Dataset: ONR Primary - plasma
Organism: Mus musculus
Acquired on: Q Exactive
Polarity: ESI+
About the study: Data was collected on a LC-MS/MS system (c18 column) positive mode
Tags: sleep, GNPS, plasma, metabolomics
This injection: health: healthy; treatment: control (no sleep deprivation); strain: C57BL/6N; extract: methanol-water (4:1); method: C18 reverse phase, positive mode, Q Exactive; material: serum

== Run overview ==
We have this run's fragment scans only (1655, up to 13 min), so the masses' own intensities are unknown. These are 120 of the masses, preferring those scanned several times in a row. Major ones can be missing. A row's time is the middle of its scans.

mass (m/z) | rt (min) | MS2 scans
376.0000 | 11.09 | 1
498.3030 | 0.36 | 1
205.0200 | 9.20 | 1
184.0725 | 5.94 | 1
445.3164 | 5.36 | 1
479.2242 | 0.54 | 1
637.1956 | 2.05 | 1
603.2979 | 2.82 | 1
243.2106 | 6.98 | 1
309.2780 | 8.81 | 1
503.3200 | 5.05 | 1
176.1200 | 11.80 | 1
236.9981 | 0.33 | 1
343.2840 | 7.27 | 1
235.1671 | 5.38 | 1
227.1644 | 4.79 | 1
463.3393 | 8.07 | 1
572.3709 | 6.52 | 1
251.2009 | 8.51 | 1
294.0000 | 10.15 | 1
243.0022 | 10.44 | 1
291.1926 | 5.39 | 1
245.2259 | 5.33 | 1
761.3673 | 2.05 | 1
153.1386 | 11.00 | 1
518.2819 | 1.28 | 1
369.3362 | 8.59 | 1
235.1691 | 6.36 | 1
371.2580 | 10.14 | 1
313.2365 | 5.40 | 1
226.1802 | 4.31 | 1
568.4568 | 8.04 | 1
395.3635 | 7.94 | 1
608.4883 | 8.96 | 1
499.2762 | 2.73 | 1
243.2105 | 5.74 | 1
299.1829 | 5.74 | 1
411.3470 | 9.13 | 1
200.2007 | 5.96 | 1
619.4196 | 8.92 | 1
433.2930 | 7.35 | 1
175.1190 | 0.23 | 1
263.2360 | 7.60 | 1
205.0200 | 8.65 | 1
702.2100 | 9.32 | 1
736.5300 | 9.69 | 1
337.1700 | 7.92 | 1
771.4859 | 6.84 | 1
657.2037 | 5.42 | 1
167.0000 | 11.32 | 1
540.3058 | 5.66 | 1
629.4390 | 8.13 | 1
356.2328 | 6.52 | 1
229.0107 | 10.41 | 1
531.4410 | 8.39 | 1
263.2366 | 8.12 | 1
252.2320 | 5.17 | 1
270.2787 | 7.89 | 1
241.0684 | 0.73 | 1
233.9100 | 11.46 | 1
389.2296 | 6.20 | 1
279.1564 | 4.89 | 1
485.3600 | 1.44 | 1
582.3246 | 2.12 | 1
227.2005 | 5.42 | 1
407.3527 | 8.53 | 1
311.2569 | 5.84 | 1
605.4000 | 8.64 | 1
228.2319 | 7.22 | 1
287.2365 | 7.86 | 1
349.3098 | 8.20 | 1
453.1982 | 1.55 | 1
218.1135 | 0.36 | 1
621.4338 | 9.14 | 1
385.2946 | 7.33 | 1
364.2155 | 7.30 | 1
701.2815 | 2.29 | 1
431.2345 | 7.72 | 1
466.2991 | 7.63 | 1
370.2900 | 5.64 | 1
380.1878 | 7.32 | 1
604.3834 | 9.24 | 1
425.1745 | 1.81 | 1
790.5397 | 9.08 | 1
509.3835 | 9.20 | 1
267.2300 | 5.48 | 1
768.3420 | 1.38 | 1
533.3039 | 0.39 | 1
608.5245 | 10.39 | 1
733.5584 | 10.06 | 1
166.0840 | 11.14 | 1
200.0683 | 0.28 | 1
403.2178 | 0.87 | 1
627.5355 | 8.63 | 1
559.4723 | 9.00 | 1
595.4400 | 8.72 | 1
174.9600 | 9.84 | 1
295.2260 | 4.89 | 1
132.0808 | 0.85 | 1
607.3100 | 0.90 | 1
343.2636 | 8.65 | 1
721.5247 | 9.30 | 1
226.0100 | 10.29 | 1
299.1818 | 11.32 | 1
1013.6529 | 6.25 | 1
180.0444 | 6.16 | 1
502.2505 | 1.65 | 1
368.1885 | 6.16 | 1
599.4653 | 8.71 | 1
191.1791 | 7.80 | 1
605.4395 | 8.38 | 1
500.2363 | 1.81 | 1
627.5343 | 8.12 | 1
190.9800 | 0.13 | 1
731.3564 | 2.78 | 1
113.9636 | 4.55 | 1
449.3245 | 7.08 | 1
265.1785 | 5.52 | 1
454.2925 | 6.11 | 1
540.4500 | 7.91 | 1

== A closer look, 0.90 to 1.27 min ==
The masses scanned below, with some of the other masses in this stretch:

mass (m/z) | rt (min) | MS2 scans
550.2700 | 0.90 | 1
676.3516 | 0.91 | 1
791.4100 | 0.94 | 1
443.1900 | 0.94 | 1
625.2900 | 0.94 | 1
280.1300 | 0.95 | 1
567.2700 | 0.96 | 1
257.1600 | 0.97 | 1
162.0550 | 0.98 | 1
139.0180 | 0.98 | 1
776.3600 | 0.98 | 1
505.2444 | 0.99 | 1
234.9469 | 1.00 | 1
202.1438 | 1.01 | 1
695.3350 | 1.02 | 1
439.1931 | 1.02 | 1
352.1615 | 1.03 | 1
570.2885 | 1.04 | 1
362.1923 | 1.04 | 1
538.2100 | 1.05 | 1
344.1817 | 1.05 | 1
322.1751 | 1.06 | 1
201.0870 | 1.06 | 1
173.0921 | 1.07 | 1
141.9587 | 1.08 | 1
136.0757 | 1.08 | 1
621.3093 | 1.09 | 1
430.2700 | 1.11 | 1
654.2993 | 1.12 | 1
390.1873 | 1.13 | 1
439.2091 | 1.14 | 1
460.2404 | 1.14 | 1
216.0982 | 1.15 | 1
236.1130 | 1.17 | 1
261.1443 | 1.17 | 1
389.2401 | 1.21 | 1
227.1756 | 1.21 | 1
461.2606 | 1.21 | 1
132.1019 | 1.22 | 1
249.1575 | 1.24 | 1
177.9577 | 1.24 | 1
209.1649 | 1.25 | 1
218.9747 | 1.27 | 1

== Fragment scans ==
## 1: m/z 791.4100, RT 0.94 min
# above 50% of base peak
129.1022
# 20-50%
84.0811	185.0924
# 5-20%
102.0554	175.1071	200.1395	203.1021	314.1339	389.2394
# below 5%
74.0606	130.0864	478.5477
Small ions: 129.1022 C6H13N2O+, 102.0554 C4H8NO2+, 84.0811 C5H10N+.

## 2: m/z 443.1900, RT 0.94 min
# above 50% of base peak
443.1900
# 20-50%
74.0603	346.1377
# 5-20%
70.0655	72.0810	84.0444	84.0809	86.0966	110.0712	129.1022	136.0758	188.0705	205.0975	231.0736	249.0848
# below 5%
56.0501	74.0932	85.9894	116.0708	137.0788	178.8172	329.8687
Ion C20H28N4NaO6+, likely [M+Na]+ of C20H28N4O6; structure open. Another ion of the same compound would help confirm this. (p = 0.82).
Fragment ions: 56.0501 C3H6N+; 70.0655 C4H8N+; 72.0810 C4H10N+; 74.0603 C3H8NO+; 84.0444 C4H6NO+; 84.0809 C5H10N+; 86.0966 C5H12N+; 110.0712 C5H8N3+; 116.0708 C5H10NO2+; 129.1022 C6H13N2O+; 136.0758 C8H10NO+; 188.0705 C11H10NO2+; 205.0975 C11H13N2O2+; 231.0736 C10H12N2NaO3+; 249.0848 C10H14N2NaO4+; 346.1377 C15H21N3NaO5+ loss of C5H7NO; 443.1900 C20H28N4NaO6+ (precursor)

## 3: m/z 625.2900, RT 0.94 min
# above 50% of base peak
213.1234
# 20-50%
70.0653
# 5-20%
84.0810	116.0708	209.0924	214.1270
Tentative formulas, best first: C37H41N2O7+ 0.27. Small ions: 116.0708 C5H10NO2+, 84.0810 C5H10N+, 70.0653 C4H8N+.

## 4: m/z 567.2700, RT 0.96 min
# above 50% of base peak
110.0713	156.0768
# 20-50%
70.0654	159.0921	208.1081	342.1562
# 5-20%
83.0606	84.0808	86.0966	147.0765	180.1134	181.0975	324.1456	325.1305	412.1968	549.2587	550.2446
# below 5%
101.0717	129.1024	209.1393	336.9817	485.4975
Tentative formulas, best first: C32H35N6O4+ 0.14. Small ions: 159.0921 C10H11N2+, 156.0768 C6H10N3O2+, 147.0765 C5H11N2O3+, 110.0713 C5H8N3+, 86.0966 C5H12N+, 84.0808 C5H10N+, 83.0606 C4H7N2+, 70.0654 C4H8N+.

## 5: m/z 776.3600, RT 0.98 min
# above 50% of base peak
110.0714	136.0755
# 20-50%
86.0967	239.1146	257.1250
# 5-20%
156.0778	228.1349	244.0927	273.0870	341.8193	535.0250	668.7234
Small ions: 136.0755 C8H10NO+, 110.0714 C5H8N3+, 86.0967 C5H12N+.

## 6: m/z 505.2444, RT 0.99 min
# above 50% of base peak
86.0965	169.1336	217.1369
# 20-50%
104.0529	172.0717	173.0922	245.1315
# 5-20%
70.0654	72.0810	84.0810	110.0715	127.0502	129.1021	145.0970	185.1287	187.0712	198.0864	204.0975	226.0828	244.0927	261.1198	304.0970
Small ions: 173.0922 C7H13N2O3+, 172.0717 C6H10N3O3+, 169.1336 C9H17N2O+, 145.0970 C6H13N2O2+, 129.1021 C6H13N2O+, 127.0502 C5H7N2O2+, 110.0715 C5H8N3+, 86.0965 C5H12N+, 84.0810 C5H10N+, 72.0810 C4H10N+, 70.0654 C4H8N+.

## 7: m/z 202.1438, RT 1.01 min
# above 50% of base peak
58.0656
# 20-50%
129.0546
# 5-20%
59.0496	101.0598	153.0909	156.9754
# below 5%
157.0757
Composition C10H20NO3+; not identified further. (p = 0.99).
Fragment ions: 58.0656 C3H8N+; 59.0496 C3H7O+; 101.0598 C5H9O2+; 129.0546 C6H9O3+ loss of C4H11N; 153.0909 C9H13O2+

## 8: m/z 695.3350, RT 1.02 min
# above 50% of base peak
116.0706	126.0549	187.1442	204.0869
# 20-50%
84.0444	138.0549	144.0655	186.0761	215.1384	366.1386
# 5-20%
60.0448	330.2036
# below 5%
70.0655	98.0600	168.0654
Ion formula probably C29H51N4O15+. (p = 0.75).
Fragment ions: 60.0448 C2H6NO+; 70.0655 C4H8N+; 84.0444 C4H6NO+; 98.0600 C5H8NO+; 116.0706 C5H10NO2+; 126.0549 C6H8NO2+; 138.0549 C7H8NO2+; 144.0655 C6H10NO3+; 168.0654 C8H10NO3+; 186.0761 C8H12NO4+; 187.1442 C9H19N2O2+; 204.0869 C8H14NO5+; 215.1384 C10H19N2O3+; 366.1386 C14H24NO10+

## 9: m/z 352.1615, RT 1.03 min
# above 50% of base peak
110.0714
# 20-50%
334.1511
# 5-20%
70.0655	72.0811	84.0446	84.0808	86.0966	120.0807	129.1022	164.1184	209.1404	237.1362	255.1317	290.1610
Composition C15H22N5O5+; not identified further. (p = 0.90).
Fragment ions: 70.0655 C4H8N+; 72.0811 C4H10N+; 84.0446 C4H6NO+; 84.0808 C5H10N+; 86.0966 C5H12N+; 110.0714 C5H8N3+; 120.0807 C8H10N+; 129.1022 C6H13N2O+; 164.1184 C9H14N3+; 209.1404 C10H17N4O+; 290.1610 C14H20N5O2+ loss of CH2O3; 334.1511 C15H20N5O4+ loss of H2O

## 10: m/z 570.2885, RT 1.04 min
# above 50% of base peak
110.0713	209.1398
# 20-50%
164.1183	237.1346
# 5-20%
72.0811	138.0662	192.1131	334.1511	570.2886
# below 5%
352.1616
Ion C24H40N7O9+, likely [M+H]+ of C24H39N7O9; structure open. (p = 0.99).
Fragment ions: 72.0811 C4H10N+; 110.0713 C5H8N3+; 138.0662 C6H8N3O+; 164.1183 C9H14N3+; 192.1131 C10H14N3O+; 209.1398 C10H17N4O+; 237.1346 C11H17N4O2+; 570.2886 C24H40N7O9+ (precursor)

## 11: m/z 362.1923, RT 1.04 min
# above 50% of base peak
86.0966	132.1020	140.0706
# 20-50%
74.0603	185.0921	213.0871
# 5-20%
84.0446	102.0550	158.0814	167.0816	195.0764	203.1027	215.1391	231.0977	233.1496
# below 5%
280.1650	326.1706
Ion C15H28N3O7+, likely [M+H]+ of C15H27N3O7; structure open. (p = 0.98).
Fragment ions: 74.0603 C3H8NO+; 84.0446 C4H6NO+; 86.0966 C5H12N+; 102.0550 C4H8NO2+; 132.1020 C6H14NO2+; 140.0706 C7H10NO2+; 158.0814 C7H12NO3+; 167.0816 C8H11N2O2+; 185.0921 C8H13N2O3+; 195.0764 C9H11N2O3+; 203.1027 C8H15N2O4+; 213.0871 C9H13N2O4+; 215.1391 C10H19N2O3+; 231.0977 C9H15N2O5+; 233.1496 C10H21N2O4+; 280.1650 C14H22N3O3+; 326.1706 C15H24N3O5+ loss of 2 H2O
Possible structures for C15H27N3O7 [M+H]+ (probability): Glu-Thr-Leu, CC(C)CC(NC(=O)C(NC(=O)C(N)CCC(=O)O)C(C)O)C(=O)O (0.07); Glu-Thr-Ile, CCC(C)C(NC(=O)C(NC(=O)C(N)CCC(=O)O)C(C)O)C(=O)O (0.04); none of these (0.89)

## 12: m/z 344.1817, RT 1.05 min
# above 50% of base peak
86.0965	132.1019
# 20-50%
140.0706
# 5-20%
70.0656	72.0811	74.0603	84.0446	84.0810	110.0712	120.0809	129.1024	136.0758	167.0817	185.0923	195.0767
Comes out with scan 11, and the two masses fit one molecule, C15H27N3O7, as [M+H]+ there and [M+H-H2O]+ here. That would make the ion C15H26N3O6+.
Fragment ions: 70.0656 C4H8N+; 72.0811 C4H10N+; 74.0603 C3H8NO+; 84.0446 C4H6NO+; 84.0810 C5H10N+; 86.0965 C5H12N+; 110.0712 C5H8N3+; 120.0809 C8H10N+; 129.1024 C6H13N2O+; 132.1019 C6H14NO2+; 136.0758 C8H10NO+; 140.0706 C7H10NO2+; 167.0817 C8H11N2O2+; 185.0923 C8H13N2O3+; 195.0767 C9H11N2O3+

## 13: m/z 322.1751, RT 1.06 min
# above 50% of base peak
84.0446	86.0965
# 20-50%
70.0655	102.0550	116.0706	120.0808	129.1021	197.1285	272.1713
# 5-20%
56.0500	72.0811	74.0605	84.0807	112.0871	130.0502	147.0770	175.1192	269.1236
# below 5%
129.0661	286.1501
Tentative formulas, best first: C16H24N3O4+ 0.12. Small ions: 147.0770 C5H11N2O3+, 130.0502 C5H8NO3+, 129.1021 C6H13N2O+, 120.0808 C8H10N+, 116.0706 C5H10NO2+, 112.0871 C5H10N3+, 102.0550 C4H8NO2+, 86.0965 C5H12N+, 84.0807 C5H10N+, 84.0446 C4H6NO+, 74.0605 C3H8NO+, 72.0811 C4H10N+, 70.0655 C4H8N+, 56.0500 C3H6N+.

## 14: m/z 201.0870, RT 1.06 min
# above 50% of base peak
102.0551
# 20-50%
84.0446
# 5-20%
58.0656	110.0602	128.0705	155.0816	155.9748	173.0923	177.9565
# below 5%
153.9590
Composition C8H13N2O4+; not identified further. (p = 0.99).
Fragment ions: 58.0656 C3H8N+; 84.0446 C4H6NO+; 102.0551 C4H8NO2+ loss of C4H5NO2; 110.0602 C6H8NO+ loss of C2H5NO3; 128.0705 C6H10NO2+ loss of C2H3NO2; 155.0816 C7H11N2O2+ loss of CH2O2; 173.0923 C7H13N2O3+ loss of CO

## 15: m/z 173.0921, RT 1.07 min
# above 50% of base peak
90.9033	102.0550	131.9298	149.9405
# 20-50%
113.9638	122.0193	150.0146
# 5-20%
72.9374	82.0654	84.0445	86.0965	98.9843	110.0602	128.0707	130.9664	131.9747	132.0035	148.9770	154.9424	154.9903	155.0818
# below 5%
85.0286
Ion C7H13N2O3+, likely [M+H]+ of C7H12N2O3; structure open. Much of the strong signal is not assigned to this ion.

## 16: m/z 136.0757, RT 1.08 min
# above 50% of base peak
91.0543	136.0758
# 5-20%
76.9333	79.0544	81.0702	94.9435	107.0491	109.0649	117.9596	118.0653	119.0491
Composition C8H10NO+; not identified further. (p = 1.00).
Fragment ions: 79.0544 C6H7+ loss of C2H3NO; 81.0702 C6H9+ loss of C2HNO; 91.0543 C7H7+ loss of CH3NO; 107.0491 C7H7O+ loss of CH3N; 109.0649 C7H9O+ loss of HCN; 118.0653 C8H8N+ loss of H2O; 119.0491 C8H7O+ loss of NH3; 136.0758 C8H10NO+ (precursor)

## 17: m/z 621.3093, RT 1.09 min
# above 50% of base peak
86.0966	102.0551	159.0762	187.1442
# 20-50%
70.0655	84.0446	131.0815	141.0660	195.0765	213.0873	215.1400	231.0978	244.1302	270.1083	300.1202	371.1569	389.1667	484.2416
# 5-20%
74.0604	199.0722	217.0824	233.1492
Small ions: 159.0762 C6H11N2O3+, 141.0660 C6H9N2O2+, 131.0815 C5H11N2O2+, 102.0551 C4H8NO2+, 86.0966 C5H12N+, 84.0446 C4H6NO+, 74.0604 C3H8NO+, 70.0655 C4H8N+.

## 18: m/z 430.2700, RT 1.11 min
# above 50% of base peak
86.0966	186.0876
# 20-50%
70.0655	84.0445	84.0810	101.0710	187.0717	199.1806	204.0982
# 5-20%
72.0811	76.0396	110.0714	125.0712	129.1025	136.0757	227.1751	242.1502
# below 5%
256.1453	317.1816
Tentative formulas, best first: C24H36N3O4+ 0.62. Top candidate: [M+H]+ of C24H35N3O4. Under C24H36N3O4+: fragments: 256.1453 C15H18N3O+, 242.1502 C11H20N3O3+, 227.1751 C12H23N2O2+, 204.0982 C7H14N3O4+, 199.1806 C11H23N2O+, 187.0717 C7H11N2O4+, 186.0876 C7H12N3O3+, 136.0757 C8H10NO+, 129.1025 C6H13N2O+, 125.0712 C6H9N2O+, 110.0714 C5H8N3+, 101.0710 C4H9N2O+, 86.0966 C5H12N+, 84.0810 C5H10N+, 84.0445 C4H6NO+, 76.0396 C2H6NO2+, 72.0811 C4H10N+, 70.0655 C4H8N+.

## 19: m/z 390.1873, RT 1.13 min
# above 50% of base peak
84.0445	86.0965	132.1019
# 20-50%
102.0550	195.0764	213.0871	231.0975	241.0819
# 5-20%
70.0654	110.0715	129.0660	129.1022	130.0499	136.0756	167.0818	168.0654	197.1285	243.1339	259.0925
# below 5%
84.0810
Tentatively Glu-Glu-Leu, CC(C)CC(NC(=O)C(CCC(=O)O)NC(=O)C(N)CCC(=O)O)C(=O)O or a related isomer (C16H27N3O8, [M+H]+). (p = 0.52).
Fragment ions: 70.0654 C4H8N+; 84.0445 C4H6NO+; 84.0810 C5H10N+; 86.0965 C5H12N+; 102.0550 C4H8NO2+; 110.0715 C5H8N3+; 129.0660 C5H9N2O2+; 129.1022 C6H13N2O+; 130.0499 C5H8NO3+; 132.1019 C6H14NO2+; 136.0756 C8H10NO+; 167.0818 C8H11N2O2+; 168.0654 C8H10NO3+; 195.0764 C9H11N2O3+; 197.1285 C10H17N2O2+; 213.0871 C9H13N2O4+; 231.0975 C9H15N2O5+; 241.0819 C10H13N2O5+; 243.1339 C11H19N2O4+; 259.0925 C10H15N2O6+
Possible structures for C16H27N3O8 [M+H]+ (probability): Glu-Glu-Leu, CC(C)CC(NC(=O)C(CCC(=O)O)NC(=O)C(N)CCC(=O)O)C(=O)O (0.34); Glu-Glu-Ile, CCC(C)C(NC(=O)C(CCC(=O)O)NC(=O)C(N)CCC(=O)O)C(=O)O (0.10); none of these (0.56)

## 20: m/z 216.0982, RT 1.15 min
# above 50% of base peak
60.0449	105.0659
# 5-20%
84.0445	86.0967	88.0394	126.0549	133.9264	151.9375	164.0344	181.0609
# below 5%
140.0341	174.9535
Ion C8H14N3O4+, likely [M+H]+ of C8H13N3O4; structure open. (p = 0.82).
Fragment ions: 60.0449 C2H6NO+; 84.0445 C4H6NO+; 86.0967 C5H12N+; 88.0394 C3H6NO2+; 105.0659 C3H9N2O2+; 126.0549 C6H8NO2+ loss of C2H6N2O2; 140.0341 C6H6NO3+ loss of C2H8N2O; 181.0609 C8H9N2O3+ loss of H2O + NH3

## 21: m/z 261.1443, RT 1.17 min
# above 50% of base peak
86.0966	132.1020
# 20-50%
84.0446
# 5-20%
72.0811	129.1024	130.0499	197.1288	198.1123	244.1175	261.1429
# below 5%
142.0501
Level 2: gamma-Glutamylleucine | C11H20N2O5 | [M+H]+ | CC(C)CC(N=C(O)CCC(N)C(=O)O)C(=O)O Stereochemistry is not determined.
Fragment ions: 84.0446 C4H6NO+; 86.0966 C5H12N+; 130.0499 C5H8NO3+; 132.1020 C6H14NO2+; 142.0501 C6H8NO3+; 198.1123 C10H16NO3+ loss of CH5NO2; 244.1175 C11H18NO5+ loss of NH3; 261.1429 C11H21N2O5+ (precursor)

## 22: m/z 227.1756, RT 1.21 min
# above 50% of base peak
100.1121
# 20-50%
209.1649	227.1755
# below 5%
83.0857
Composition C12H23N2O2+; not identified further. (p = 1.00).
Fragment ions: 83.0857 C6H11+; 100.1121 C6H14N+; 209.1649 C12H21N2O+ loss of H2O; 227.1755 C12H23N2O2+ (precursor)

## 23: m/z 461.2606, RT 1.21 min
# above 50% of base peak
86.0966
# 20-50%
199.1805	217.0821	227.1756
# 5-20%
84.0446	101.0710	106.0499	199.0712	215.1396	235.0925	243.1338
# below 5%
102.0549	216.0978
Ion C20H37N4O8+, likely [M+H]+ of C20H36N4O8; structure open. (p = 1.00). Likely class: Polypeptides.
Fragment ions: 84.0446 C4H6NO+; 86.0966 C5H12N+; 101.0710 C4H9N2O+; 102.0549 C4H8NO2+; 106.0499 C3H8NO3+; 199.0712 C8H11N2O4+; 199.1805 C11H23N2O+; 215.1396 C10H19N2O3+; 216.0978 C8H14N3O4+; 217.0821 C8H13N2O5+; 227.1756 C12H23N2O2+; 235.0925 C8H15N2O6+; 243.1338 C11H19N2O4+

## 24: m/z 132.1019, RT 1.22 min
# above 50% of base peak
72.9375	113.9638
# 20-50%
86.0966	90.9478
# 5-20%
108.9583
Composition C6H14NO2+; not identified further. Much of the strong signal is not assigned to this ion.

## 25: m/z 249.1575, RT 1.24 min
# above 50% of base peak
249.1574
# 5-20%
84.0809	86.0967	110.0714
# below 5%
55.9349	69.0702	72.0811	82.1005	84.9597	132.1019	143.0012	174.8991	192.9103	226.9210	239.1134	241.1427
Tentatively 1,8-diazacyclotetradecane-2,7-dione, O=C1CCCCC(=O)NCCCCCCN1 (C12H22N2O2, [M+Na]+). Another ion of the same compound would help confirm this. (p = 0.59).
Fragment ions: 69.0702 C5H9+; 72.0811 C4H10N+; 84.0809 C5H10N+; 86.0967 C5H12N+; 132.1019 C6H14NO2+; 249.1574 C12H22N2NaO2+ (precursor)

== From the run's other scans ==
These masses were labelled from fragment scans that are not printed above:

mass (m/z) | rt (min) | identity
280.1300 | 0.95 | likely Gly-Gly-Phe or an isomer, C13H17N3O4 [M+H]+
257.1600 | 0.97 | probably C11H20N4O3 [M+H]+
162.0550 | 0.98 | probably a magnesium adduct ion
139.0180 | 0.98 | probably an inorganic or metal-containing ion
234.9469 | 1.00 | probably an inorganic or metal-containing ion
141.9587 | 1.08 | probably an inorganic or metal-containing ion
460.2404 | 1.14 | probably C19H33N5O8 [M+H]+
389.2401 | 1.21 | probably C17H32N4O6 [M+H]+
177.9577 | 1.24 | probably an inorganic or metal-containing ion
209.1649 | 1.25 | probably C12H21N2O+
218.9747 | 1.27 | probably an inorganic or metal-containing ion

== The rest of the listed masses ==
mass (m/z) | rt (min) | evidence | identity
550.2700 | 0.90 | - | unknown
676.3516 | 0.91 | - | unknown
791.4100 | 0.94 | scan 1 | unknown
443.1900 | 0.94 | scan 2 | probably C20H28N4O6 [M+Na]+
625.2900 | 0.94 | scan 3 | unknown
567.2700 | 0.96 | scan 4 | unknown
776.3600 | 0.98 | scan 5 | unknown
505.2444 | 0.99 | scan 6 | unknown
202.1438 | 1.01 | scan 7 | C10H20NO3+
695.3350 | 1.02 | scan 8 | tentatively C29H51N4O15+
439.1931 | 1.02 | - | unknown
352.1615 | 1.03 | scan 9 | C15H22N5O5+
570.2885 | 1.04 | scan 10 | probably C24H39N7O9 [M+H]+
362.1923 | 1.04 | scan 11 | probably C15H27N3O7 [M+H]+
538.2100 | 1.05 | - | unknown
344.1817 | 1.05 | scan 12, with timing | probably [M+H-H2O]+ of the molecule that gives 362.1923 (C15H27N3O7)
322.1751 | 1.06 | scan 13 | unknown
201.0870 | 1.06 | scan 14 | C8H13N2O4+
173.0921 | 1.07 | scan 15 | probably C7H12N2O3 [M+H]+ (the spectrum may be mixed)
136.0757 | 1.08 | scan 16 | C8H10NO+
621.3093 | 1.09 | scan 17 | unknown
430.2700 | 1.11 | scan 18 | unknown
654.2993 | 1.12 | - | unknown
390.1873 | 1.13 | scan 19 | tentatively Glu-Glu-Leu or an isomer, C16H27N3O8 [M+H]+
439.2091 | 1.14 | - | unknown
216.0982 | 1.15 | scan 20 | probably C8H13N3O4 [M+H]+
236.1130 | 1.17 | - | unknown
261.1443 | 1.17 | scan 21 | putatively gamma-Glutamylleucine or an isomer, C11H20N2O5 [M+H]+
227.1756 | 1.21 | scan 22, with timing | probably [M+H]+ of the molecule that gives 249.1575 (tentatively 1,8-diazacyclotetradecane-2,7-dione), usually a lab contaminant
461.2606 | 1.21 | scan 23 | probably C20H36N4O8 [M+H]+
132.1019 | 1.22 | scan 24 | probably C6H14NO2+ (the spectrum may be mixed)
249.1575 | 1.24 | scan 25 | tentatively 1,8-diazacyclotetradecane-2,7-dione, C12H22N2O2 [M+Na]+, usually a lab contaminant

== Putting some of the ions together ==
- At 1.04 min, 2 masses probably come from one molecule, C15H27N3O7: 362.1923 [M+H]+ and 344.1817 [M+H-H2O]+.
- At 1.24 min, 2 masses probably come from one molecule, tentatively 1,8-diazacyclotetradecane-2,7-dione (C12H22N2O2), usually a lab contaminant: 249.1575 [M+Na]+ and 227.1756 [M+H]+.